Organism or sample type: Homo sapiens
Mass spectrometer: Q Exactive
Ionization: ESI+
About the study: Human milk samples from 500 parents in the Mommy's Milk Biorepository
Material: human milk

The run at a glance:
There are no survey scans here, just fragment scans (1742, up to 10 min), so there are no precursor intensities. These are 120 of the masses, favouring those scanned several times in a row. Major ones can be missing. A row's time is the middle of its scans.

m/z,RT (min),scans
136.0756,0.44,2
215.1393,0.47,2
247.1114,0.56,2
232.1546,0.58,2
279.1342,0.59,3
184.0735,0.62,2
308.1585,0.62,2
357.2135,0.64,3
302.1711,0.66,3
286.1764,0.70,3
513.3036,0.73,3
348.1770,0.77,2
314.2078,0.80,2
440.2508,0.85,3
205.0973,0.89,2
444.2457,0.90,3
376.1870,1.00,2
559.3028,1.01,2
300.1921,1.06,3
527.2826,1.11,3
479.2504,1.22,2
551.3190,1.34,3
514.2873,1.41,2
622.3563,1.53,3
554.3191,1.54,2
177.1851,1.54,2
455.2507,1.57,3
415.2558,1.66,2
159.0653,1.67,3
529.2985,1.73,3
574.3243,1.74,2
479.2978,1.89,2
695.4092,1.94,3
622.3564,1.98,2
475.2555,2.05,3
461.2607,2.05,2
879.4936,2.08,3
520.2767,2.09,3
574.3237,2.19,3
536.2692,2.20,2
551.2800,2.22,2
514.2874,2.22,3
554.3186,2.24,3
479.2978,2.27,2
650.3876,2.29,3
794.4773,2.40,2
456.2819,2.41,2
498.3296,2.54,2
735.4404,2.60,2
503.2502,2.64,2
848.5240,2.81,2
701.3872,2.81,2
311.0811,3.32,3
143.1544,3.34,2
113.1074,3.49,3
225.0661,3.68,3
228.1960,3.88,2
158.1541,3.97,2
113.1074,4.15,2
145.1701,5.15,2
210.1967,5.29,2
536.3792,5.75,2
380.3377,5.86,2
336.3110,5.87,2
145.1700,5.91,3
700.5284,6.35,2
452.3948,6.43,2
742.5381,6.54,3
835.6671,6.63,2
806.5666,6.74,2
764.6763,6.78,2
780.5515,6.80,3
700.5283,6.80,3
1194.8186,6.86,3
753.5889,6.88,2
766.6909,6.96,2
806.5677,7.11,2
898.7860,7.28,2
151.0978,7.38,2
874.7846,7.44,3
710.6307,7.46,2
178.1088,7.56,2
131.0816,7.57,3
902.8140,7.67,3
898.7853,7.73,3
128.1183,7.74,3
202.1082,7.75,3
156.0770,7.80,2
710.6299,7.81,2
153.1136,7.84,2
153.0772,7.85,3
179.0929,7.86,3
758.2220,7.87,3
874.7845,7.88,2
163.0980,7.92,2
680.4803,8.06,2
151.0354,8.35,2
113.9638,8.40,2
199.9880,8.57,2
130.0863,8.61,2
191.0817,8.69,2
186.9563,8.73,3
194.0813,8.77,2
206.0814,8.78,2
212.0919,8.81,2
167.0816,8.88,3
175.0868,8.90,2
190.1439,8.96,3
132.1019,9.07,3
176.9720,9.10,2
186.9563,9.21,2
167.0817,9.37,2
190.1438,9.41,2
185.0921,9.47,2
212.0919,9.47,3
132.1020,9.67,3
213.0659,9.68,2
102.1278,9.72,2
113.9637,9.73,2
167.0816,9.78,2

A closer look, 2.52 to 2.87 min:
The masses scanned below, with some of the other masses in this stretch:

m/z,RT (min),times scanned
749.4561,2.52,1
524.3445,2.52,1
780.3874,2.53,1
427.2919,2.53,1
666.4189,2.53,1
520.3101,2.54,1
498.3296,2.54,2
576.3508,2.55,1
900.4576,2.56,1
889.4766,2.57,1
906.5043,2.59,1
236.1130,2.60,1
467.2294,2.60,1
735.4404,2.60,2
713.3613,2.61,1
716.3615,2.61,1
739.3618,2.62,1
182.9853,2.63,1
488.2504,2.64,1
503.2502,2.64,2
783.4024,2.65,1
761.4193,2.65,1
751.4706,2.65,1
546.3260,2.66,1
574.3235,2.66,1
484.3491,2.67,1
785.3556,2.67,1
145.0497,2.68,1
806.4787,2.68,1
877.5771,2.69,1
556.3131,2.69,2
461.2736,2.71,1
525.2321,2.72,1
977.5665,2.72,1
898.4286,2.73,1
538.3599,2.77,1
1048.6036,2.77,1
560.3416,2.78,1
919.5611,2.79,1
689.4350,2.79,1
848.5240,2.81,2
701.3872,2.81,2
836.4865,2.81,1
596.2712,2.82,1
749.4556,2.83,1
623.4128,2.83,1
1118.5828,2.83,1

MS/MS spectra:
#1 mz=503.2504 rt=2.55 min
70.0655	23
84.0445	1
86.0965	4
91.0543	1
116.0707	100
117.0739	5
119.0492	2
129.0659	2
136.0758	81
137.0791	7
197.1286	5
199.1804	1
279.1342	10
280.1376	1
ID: Ion C25H35N4O7+, likely [M+H]+ of C25H34N4O7; structure open.
Peak assignments:
  279.1342 C14H19N2O4+
  197.1286 C10H17N2O2+
  136.0758 C8H10NO+
  116.0707 C5H10NO2+
  70.0655 C4H8N+

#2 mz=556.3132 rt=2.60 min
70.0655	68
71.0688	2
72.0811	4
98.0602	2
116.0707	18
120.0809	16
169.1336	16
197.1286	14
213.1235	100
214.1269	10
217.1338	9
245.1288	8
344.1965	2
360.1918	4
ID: Ion formula probably C29H42N5O6+. This ion alone may not settle the call.
Peak assignments:
  245.1288 C14H17N2O2+
  217.1338 C13H17N2O+
  213.1235 C10H17N2O3+
  197.1286 C10H17N2O2+
  169.1336 C9H17N2O+
  120.0809 C8H10N+
  116.0707 C5H10NO2+
  72.0811 C4H10N+
  70.0655 C4H8N+

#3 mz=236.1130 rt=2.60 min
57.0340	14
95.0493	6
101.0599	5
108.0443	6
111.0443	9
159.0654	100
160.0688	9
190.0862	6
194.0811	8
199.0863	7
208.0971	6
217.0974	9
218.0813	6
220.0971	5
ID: Likely triacetin, CC(=O)OCC(COC(C)=O)OC(C)=O (C9H14O6, [M+NH4]+).
Peak assignments:
  159.0654 C7H11O4+ (C2H7NO2 lost)
  111.0443 C6H7O2+
  101.0599 C5H9O2+
  95.0493 C6H7O+
  57.0340 C3H5O+
Candidates for C9H14O6 [M+NH4]+, with the chance of each:
  triacetin, CC(=O)OCC(COC(C)=O)OC(C)=O (0.82)
  something else (0.18)

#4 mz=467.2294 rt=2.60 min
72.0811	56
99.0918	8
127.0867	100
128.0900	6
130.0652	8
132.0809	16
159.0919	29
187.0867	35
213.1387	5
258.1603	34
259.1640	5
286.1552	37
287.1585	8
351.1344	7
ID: [M+H]+ of C25H30N4O5; probably CC(C)C(N)C(=O)NC(Cc1c[nH]c2ccccc12)C(=O)NC(Cc1ccc(O)cc1)C(=O)O or a near isomer. Class: Polypeptides.
Peak assignments:
  351.1344 C20H19N2O4+
  286.1552 C16H20N3O2+
  258.1603 C15H20N3O+
  213.1387 C14H17N2+
  187.0867 C11H11N2O+
  159.0919 C10H11N2+
  132.0809 C9H10N+
  130.0652 C9H8N+
  127.0867 C6H11N2O+
  99.0918 C5H11N2+
  72.0811 C4H10N+

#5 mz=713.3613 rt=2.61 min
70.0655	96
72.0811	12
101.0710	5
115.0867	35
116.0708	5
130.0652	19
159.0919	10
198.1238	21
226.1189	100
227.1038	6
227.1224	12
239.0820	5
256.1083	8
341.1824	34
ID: Composition C34H49N8O9+; not identified further.
Peak assignments:
  341.1824 C15H25N4O5+
  256.1083 C14H14N3O2+
  239.0820 C14H11N2O2+
  226.1189 C10H16N3O3+
  198.1238 C9H16N3O2+
  159.0919 C10H11N2+
  130.0652 C9H8N+
  116.0708 C5H10NO2+
  115.0867 C5H11N2O+
  101.0710 C4H9N2O+
  72.0811 C4H10N+
  70.0655 C4H8N+

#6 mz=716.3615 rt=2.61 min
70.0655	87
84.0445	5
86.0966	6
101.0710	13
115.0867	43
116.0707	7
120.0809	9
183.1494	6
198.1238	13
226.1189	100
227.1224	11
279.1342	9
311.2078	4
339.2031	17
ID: By mass alone: 120.0809 C8H10N+, 116.0707 C5H10NO2+, 115.0867 C5H11N2O+, 101.0710 C4H9N2O+, 86.0966 C5H12N+, 84.0445 C4H6NO+, 70.0655 C4H8N+.

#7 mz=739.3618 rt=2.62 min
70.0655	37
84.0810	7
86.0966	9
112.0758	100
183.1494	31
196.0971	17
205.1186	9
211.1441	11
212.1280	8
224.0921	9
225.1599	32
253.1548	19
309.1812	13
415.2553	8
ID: Tentative formulas, best first: C31H55N4O16+ 0.24. By mass alone: 112.0758 C6H10NO+, 86.0966 C5H12N+, 84.0810 C5H10N+, 70.0655 C4H8N+.

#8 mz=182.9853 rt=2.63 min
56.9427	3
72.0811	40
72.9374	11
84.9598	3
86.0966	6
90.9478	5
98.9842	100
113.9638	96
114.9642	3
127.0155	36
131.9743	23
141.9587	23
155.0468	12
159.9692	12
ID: Reads as inorganic or metal-containing ion.

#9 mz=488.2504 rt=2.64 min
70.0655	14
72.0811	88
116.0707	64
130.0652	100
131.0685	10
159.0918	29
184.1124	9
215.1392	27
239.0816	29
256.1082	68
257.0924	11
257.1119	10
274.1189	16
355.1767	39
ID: Ion C24H34N5O6+, likely [M+H]+ of C24H33N5O6; structure open.
Peak assignments:
  355.1767 C19H23N4O3+
  274.1189 C14H16N3O3+
  257.0924 C14H13N2O3+
  256.1082 C14H14N3O2+
  239.0816 C14H11N2O2+
  215.1392 C10H19N2O3+
  184.1124 C13H14N+
  159.0918 C10H11N2+
  130.0652 C9H8N+
  116.0707 C5H10NO2+
  72.0811 C4H10N+
  70.0655 C4H8N+
Candidates for C24H33N5O6 [M+H]+, with the chance of each:
  CC(C)C(NC(=O)C(CO)NC(=O)C(N)Cc1c[nH]c2ccccc12)C(=O)N1CCCC1C(=O)O (in silico) (0.09)
  CC(C)C(NC(=O)C(Cc1c[nH]c2ccccc12)NC(=O)C(N)CO)C(=O)N1CCCC1C(=O)O (in silico) (0.03)
  something else (0.88)

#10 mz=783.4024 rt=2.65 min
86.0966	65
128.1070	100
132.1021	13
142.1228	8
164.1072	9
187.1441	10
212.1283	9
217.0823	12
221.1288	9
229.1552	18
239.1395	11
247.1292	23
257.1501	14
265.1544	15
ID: By mass alone: 164.1072 C10H14NO+, 142.1228 C8H16NO+, 132.1021 C6H14NO2+, 128.1070 C7H14NO+, 86.0966 C5H12N+.

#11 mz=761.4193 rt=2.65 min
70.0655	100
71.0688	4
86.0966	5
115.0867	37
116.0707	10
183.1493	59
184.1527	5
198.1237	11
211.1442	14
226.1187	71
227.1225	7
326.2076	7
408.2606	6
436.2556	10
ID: By mass alone: 116.0707 C5H10NO2+, 115.0867 C5H11N2O+, 70.0655 C4H8N+.

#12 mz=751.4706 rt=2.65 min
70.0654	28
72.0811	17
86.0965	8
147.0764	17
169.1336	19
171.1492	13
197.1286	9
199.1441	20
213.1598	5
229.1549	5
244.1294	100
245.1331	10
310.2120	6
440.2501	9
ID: Ion C36H63N8O9+, likely [M+H]+ of C36H62N8O9; structure open. Class: Carboxylic acids and derivatives.
Peak assignments:
  440.2501 C20H34N5O6+
  310.2120 C16H28N3O3+
  244.1294 C10H18N3O4+
  229.1549 C11H21N2O3+
  213.1598 C11H21N2O2+
  199.1441 C10H19N2O2+
  197.1286 C10H17N2O2+
  171.1492 C9H19N2O+
  169.1336 C9H17N2O+
  147.0764 C5H11N2O3+
  86.0965 C5H12N+
  72.0811 C4H10N+
  70.0654 C4H8N+

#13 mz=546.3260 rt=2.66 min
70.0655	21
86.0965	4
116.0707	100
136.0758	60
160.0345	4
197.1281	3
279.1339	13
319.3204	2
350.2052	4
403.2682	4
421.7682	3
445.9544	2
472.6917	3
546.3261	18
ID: By mass alone: 136.0758 C8H10NO+, 116.0707 C5H10NO2+, 70.0655 C4H8N+.

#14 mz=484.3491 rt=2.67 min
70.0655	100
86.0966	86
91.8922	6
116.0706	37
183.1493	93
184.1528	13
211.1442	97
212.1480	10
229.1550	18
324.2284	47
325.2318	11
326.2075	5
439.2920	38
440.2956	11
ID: Losses from the precursor: C2H7N to 439.2920. By mass alone: 116.0706 C5H10NO2+, 86.0966 C5H12N+, 70.0655 C4H8N+.

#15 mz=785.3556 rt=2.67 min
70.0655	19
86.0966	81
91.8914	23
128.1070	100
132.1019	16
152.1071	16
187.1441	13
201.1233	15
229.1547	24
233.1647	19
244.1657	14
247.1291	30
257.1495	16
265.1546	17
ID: By mass alone: 152.1071 C9H14NO+, 132.1019 C6H14NO2+, 128.1070 C7H14NO+, 86.0966 C5H12N+, 70.0655 C4H8N+.

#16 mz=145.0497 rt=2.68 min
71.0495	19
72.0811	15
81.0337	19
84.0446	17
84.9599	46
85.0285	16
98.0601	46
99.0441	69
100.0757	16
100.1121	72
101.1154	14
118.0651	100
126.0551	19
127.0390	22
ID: Losses from the precursor: H2O to 127.0390, CH2O2 to 99.0441, CH2O2 + H2O to 81.0337, C2H2O3 to 71.0495. By mass alone: 127.0390 C6H7O3+, 99.0441 C5H7O2+, 85.0285 C4H5O2+, 84.0446 C4H6NO+, 81.0337 C5H5O+, 71.0495 C4H7O+.

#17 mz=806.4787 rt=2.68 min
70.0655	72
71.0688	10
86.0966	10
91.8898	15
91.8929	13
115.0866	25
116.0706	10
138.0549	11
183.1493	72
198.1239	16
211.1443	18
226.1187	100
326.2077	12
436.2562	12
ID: By mass alone: 138.0549 C7H8NO2+, 116.0706 C5H10NO2+, 115.0866 C5H11N2O+, 86.0966 C5H12N+, 70.0655 C4H8N+.

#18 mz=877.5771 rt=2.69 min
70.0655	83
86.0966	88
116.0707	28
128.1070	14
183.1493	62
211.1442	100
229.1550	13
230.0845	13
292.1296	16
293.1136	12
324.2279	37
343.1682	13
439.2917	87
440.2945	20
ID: Composition C44H77N8O10+; not identified further. Class: Polypeptides.
Peak assignments:
  343.1682 C8H23N8O7+
  324.2279 C17H30N3O3+
  293.1136 C14H17N2O5+
  292.1296 C14H18N3O4+
  229.1550 C11H21N2O3+
  211.1442 C11H19N2O2+
  183.1493 C10H19N2O+
  128.1070 C7H14NO+
  116.0707 C5H10NO2+
  86.0966 C5H12N+
  70.0655 C4H8N+

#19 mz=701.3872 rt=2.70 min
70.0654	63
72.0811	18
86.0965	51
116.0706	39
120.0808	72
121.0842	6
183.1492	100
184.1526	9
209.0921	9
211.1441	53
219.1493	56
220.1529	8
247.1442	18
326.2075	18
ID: Ion formula probably C35H53N6O9+.
Peak assignments:
  326.2075 C16H28N3O4+
  247.1442 C14H19N2O2+
  219.1493 C13H19N2O+
  211.1441 C11H19N2O2+
  209.0921 C10H13N2O3+
  183.1492 C10H19N2O+
  120.0808 C8H10N+
  116.0706 C5H10NO2+
  86.0965 C5H12N+
  72.0811 C4H10N+
  70.0654 C4H8N+

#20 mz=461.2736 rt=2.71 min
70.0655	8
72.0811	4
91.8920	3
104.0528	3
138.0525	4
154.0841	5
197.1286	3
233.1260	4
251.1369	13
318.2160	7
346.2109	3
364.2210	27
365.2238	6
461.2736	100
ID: Ion C22H38N4NaO5+, likely [M+Na]+ of C22H38N4O5; structure open. Class: Polypeptides.
Peak assignments:
  461.2736 precursor
  364.2210 C17H31N3NaO4+ (C5H7NO lost)
  346.2109 C17H29N3NaO3+
  318.2160 C16H29N3NaO2+
  251.1369 C11H20N2NaO3+
  233.1260 C11H18N2NaO2+
  197.1286 C10H17N2O2+
  154.0841 C6H13NNaO2+
  138.0525 C5H9NNaO2+
  72.0811 C4H10N+
  70.0655 C4H8N+

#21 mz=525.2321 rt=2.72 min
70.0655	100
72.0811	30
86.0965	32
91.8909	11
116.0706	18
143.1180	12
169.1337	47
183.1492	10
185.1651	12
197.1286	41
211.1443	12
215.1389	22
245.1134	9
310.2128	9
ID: Comes out with scan 1, and the two masses fit one molecule, C25H34N4O7, as [M+H]+ there and [M+Na]+ here. The ion is then C25H34N4NaO7+.
Peak assignments:
  310.2128 C16H28N3O3+
  245.1134 C10H17N2O5+
  215.1389 C10H19N2O3+
  211.1443 C11H19N2O2+
  197.1286 C10H17N2O2+
  185.1651 C10H21N2O+
  183.1492 C10H19N2O+
  169.1337 C9H17N2O+
  143.1180 C7H15N2O+
  116.0706 C5H10NO2+
  86.0965 C5H12N+
  72.0811 C4H10N+
  70.0655 C4H8N+

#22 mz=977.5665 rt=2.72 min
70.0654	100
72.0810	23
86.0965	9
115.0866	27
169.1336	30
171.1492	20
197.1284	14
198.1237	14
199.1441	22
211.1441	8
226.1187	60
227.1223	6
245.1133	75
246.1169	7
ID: By mass alone: 171.1492 C9H19N2O+, 169.1336 C9H17N2O+, 115.0866 C5H11N2O+, 86.0965 C5H12N+, 72.0810 C4H10N+, 70.0654 C4H8N+.

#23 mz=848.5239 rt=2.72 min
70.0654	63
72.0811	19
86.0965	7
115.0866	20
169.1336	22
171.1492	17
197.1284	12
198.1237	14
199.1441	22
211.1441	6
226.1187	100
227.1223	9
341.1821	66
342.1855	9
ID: By mass alone: 171.1492 C9H19N2O+, 169.1336 C9H17N2O+, 115.0866 C5H11N2O+, 86.0965 C5H12N+, 72.0811 C4H10N+, 70.0654 C4H8N+.

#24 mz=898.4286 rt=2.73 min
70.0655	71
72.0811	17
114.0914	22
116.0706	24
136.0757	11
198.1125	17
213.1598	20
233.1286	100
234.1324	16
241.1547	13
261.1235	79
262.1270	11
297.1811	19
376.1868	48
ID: By mass alone: 136.0757 C8H10NO+, 116.0706 C5H10NO2+, 114.0914 C6H12NO+, 72.0811 C4H10N+, 70.0655 C4H8N+.

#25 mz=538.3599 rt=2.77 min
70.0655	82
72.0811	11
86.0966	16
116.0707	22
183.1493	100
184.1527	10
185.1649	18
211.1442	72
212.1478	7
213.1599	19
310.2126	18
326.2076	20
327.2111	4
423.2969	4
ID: Ion C27H48N5O6+, likely [M+H]+ of C27H47N5O6; structure open. Class: Polypeptides.
Peak assignments:
  326.2076 C16H28N3O4+
  310.2126 C16H28N3O3+
  213.1599 C11H21N2O2+
  211.1442 C11H19N2O2+
  185.1649 C10H21N2O+
  183.1493 C10H19N2O+
  116.0707 C5H10NO2+
  86.0966 C5H12N+
  72.0811 C4H10N+
  70.0655 C4H8N+

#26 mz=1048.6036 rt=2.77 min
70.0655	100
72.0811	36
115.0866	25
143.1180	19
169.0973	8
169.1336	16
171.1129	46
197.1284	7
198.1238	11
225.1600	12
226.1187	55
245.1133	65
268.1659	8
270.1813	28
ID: By mass alone: 171.1129 C8H15N2O2+, 169.1336 C9H17N2O+, 169.0973 C8H13N2O2+, 143.1180 C7H15N2O+, 115.0866 C5H11N2O+, 72.0811 C4H10N+, 70.0655 C4H8N+.

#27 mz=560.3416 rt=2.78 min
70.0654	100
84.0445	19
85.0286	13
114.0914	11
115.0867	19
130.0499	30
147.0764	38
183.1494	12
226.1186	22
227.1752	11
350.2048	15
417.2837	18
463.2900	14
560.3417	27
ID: Appears at about the same time as scan 25, and the two masses fit one molecule, C27H47N5O6, as [M+H]+ there and [M+Na]+ here. So this ion is probably C27H47N5NaO6+.
Peak assignments:
  560.3417 precursor
  463.2900 C22H40N4NaO5+ (C5H7NO lost)
  417.2837 C21H38N4NaO3+
  350.2048 C16H29N3NaO4+
  227.1752 C12H23N2O2+
  226.1186 C10H16N3O3+
  183.1494 C10H19N2O+
  147.0764 C5H11N2O3+
  130.0499 C5H8NO3+
  115.0867 C5H11N2O+
  114.0914 C6H12NO+
  85.0286 C4H5O2+
  84.0445 C4H6NO+
  70.0654 C4H8N+

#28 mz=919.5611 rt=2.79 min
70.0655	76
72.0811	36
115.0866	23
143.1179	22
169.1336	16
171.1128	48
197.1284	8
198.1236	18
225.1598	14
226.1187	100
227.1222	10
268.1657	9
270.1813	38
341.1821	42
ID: By mass alone: 171.1128 C8H15N2O2+, 169.1336 C9H17N2O+, 143.1179 C7H15N2O+, 115.0866 C5H11N2O+, 72.0811 C4H10N+, 70.0655 C4H8N+.

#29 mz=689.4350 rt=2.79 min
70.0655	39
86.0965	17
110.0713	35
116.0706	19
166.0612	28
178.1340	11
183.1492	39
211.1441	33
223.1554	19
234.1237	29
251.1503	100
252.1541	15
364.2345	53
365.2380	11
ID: [M+H]+ of C34H56N8O7; a weak lead is CC(C)CC(N)C(=O)NC(Cc1cnc[nH]1)C(=O)NC(CC(C)C)C(=O)N1CCCC1C(=O)NC(CC(C)C)C(=O)N1CCCC1C(=O)O or something close to it.
Peak assignments:
  364.2345 C18H30N5O3+
  251.1503 C12H19N4O2+
  234.1237 C12H16N3O2+
  223.1554 C11H19N4O+
  211.1441 C11H19N2O2+
  183.1492 C10H19N2O+
  178.1340 C10H16N3+
  166.0612 C7H8N3O2+
  116.0706 C5H10NO2+
  110.0713 C5H8N3+
  86.0965 C5H12N+
  70.0655 C4H8N+

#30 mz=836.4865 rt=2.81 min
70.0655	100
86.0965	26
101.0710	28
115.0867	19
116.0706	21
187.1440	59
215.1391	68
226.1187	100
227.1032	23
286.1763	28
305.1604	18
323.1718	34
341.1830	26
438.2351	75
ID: By mass alone: 116.0706 C5H10NO2+, 115.0867 C5H11N2O+, 101.0710 C4H9N2O+, 86.0965 C5H12N+, 70.0655 C4H8N+.

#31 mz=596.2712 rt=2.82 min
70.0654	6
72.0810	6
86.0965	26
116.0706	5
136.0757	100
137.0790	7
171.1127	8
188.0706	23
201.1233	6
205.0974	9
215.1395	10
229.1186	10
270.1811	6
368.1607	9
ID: Ion C30H38N5O8+, likely [M+H]+ of C30H37N5O8; structure open.
Peak assignments:
  368.1607 C20H22N3O4+
  270.1811 C13H24N3O3+
  229.1186 C10H17N2O4+
  215.1395 C10H19N2O3+
  205.0974 C11H13N2O2+
  201.1233 C9H17N2O3+
  188.0706 C11H10NO2+
  171.1127 C8H15N2O2+
  136.0757 C8H10NO+
  116.0706 C5H10NO2+
  86.0965 C5H12N+
  72.0810 C4H10N+
  70.0654 C4H8N+
Candidates for C30H37N5O8 [M+H]+, with the chance of each:
  CC(C)CC(N)C(=O)NC(CC(=O)O)C(=O)NC(Cc1ccc(O)cc1)C(=O)NC(Cc1c[nH]c2ccccc12)C(=O)O (in silico) (0.09)
  CCC(C)C(N)C(=O)NC(CC(=O)O)C(=O)NC(Cc1ccc(O)cc1)C(=O)NC(Cc1c[nH]c2ccccc12)C(=O)O (in silico) (0.03)
  something else (0.88)

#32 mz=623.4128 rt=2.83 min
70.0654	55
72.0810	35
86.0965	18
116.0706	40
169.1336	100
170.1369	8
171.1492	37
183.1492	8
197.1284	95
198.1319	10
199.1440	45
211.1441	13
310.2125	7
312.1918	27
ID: Composition C31H55N6O7+; not identified further.
Peak assignments:
  312.1918 C15H26N3O4+
  310.2125 C16H28N3O3+
  211.1441 C11H19N2O2+
  199.1440 C10H19N2O2+
  197.1284 C10H17N2O2+
  183.1492 C10H19N2O+
  171.1492 C9H19N2O+
  169.1336 C9H17N2O+
  116.0706 C5H10NO2+
  86.0965 C5H12N+
  72.0810 C4H10N+
  70.0654 C4H8N+

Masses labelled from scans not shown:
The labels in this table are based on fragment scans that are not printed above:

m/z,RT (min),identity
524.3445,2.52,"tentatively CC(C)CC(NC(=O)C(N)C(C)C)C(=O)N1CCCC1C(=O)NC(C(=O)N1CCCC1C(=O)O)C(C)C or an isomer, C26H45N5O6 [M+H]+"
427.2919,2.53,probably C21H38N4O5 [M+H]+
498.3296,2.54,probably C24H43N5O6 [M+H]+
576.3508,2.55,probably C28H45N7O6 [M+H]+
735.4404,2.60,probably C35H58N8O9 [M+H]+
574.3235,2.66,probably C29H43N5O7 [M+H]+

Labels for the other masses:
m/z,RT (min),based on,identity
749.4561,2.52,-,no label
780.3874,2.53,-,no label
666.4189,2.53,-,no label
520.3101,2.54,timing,probably [M+Na]+ of the molecule that gives 498.3296 (C24H43N5O6)
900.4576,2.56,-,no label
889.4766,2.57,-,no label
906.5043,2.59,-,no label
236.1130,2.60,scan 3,"likely triacetin, C9H14O6 [M+NH4]+"
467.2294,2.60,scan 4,"likely CC(C)C(N)C(=O)NC(Cc1c[nH]c2ccccc12)C(=O)NC(Cc1ccc(O)cc1)C(=O)O or an isomer, C25H30N4O5 [M+H]+"
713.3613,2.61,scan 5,C34H49N8O9+
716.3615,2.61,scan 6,no label
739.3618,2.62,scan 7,no label
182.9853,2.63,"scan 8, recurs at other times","probably an inorganic or metal-containing ion (perhaps background, or a peak's tail)"
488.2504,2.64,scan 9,probably C24H33N5O6 [M+H]+
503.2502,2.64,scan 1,probably C25H34N4O7 [M+H]+
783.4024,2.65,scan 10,no label
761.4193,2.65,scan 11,no label
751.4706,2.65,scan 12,probably C36H62N8O9 [M+H]+
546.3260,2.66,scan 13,no label
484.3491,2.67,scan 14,no label
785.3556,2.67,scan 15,no label
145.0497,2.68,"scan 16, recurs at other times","no label (perhaps background, or a peak's tail)"
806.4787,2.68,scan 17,no label
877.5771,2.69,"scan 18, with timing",probably [2M+H]+ of the molecule that gives 461.2736 (C22H38N4O5)
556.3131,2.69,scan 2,tentatively C29H42N5O6+
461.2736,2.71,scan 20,probably C22H38N4O5 [M+Na]+
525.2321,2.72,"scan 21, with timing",probably [M+Na]+ of the molecule that gives 503.2502 (C25H34N4O7)
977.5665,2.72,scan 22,no label
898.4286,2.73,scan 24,no label
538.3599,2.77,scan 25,probably C27H47N5O6 [M+H]+
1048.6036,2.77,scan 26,no label
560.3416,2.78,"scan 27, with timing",probably [M+Na]+ of the molecule that gives 538.3599 (C27H47N5O6)
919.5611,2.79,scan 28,no label
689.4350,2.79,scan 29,"tentatively CC(C)CC(N)C(=O)NC(Cc1cnc[nH]1)C(=O)NC(CC(C)C)C(=O)N1CCCC1C(=O)NC(CC(C)C)C(=O)N1CCCC1C(=O)O or an isomer, C34H56N8O7 [M+H]+"
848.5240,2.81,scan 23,no label
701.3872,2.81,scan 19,tentatively C35H53N6O9+
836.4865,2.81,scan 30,no label
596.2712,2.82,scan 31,probably C30H37N5O8 [M+H]+
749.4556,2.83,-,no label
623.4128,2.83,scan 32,C31H55N6O7+
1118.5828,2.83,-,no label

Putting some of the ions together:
- At 2.54 min, 2 masses probably come from one molecule, C24H43N5O6: 498.3296 [M+H]+ and 520.3101 [M+Na]+.
- At 2.64 min, 2 masses probably come from one molecule, C25H34N4O7: 503.2502 [M+H]+ and 525.2321 [M+Na]+.
- At 2.71 min, 2 masses probably come from one molecule, C22H38N4O5: 461.2736 [M+Na]+ and 877.5771 [2M+H]+.
- At 2.77 min, 2 masses probably come from one molecule, C27H47N5O6: 538.3599 [M+H]+ and 560.3416 [M+Na]+.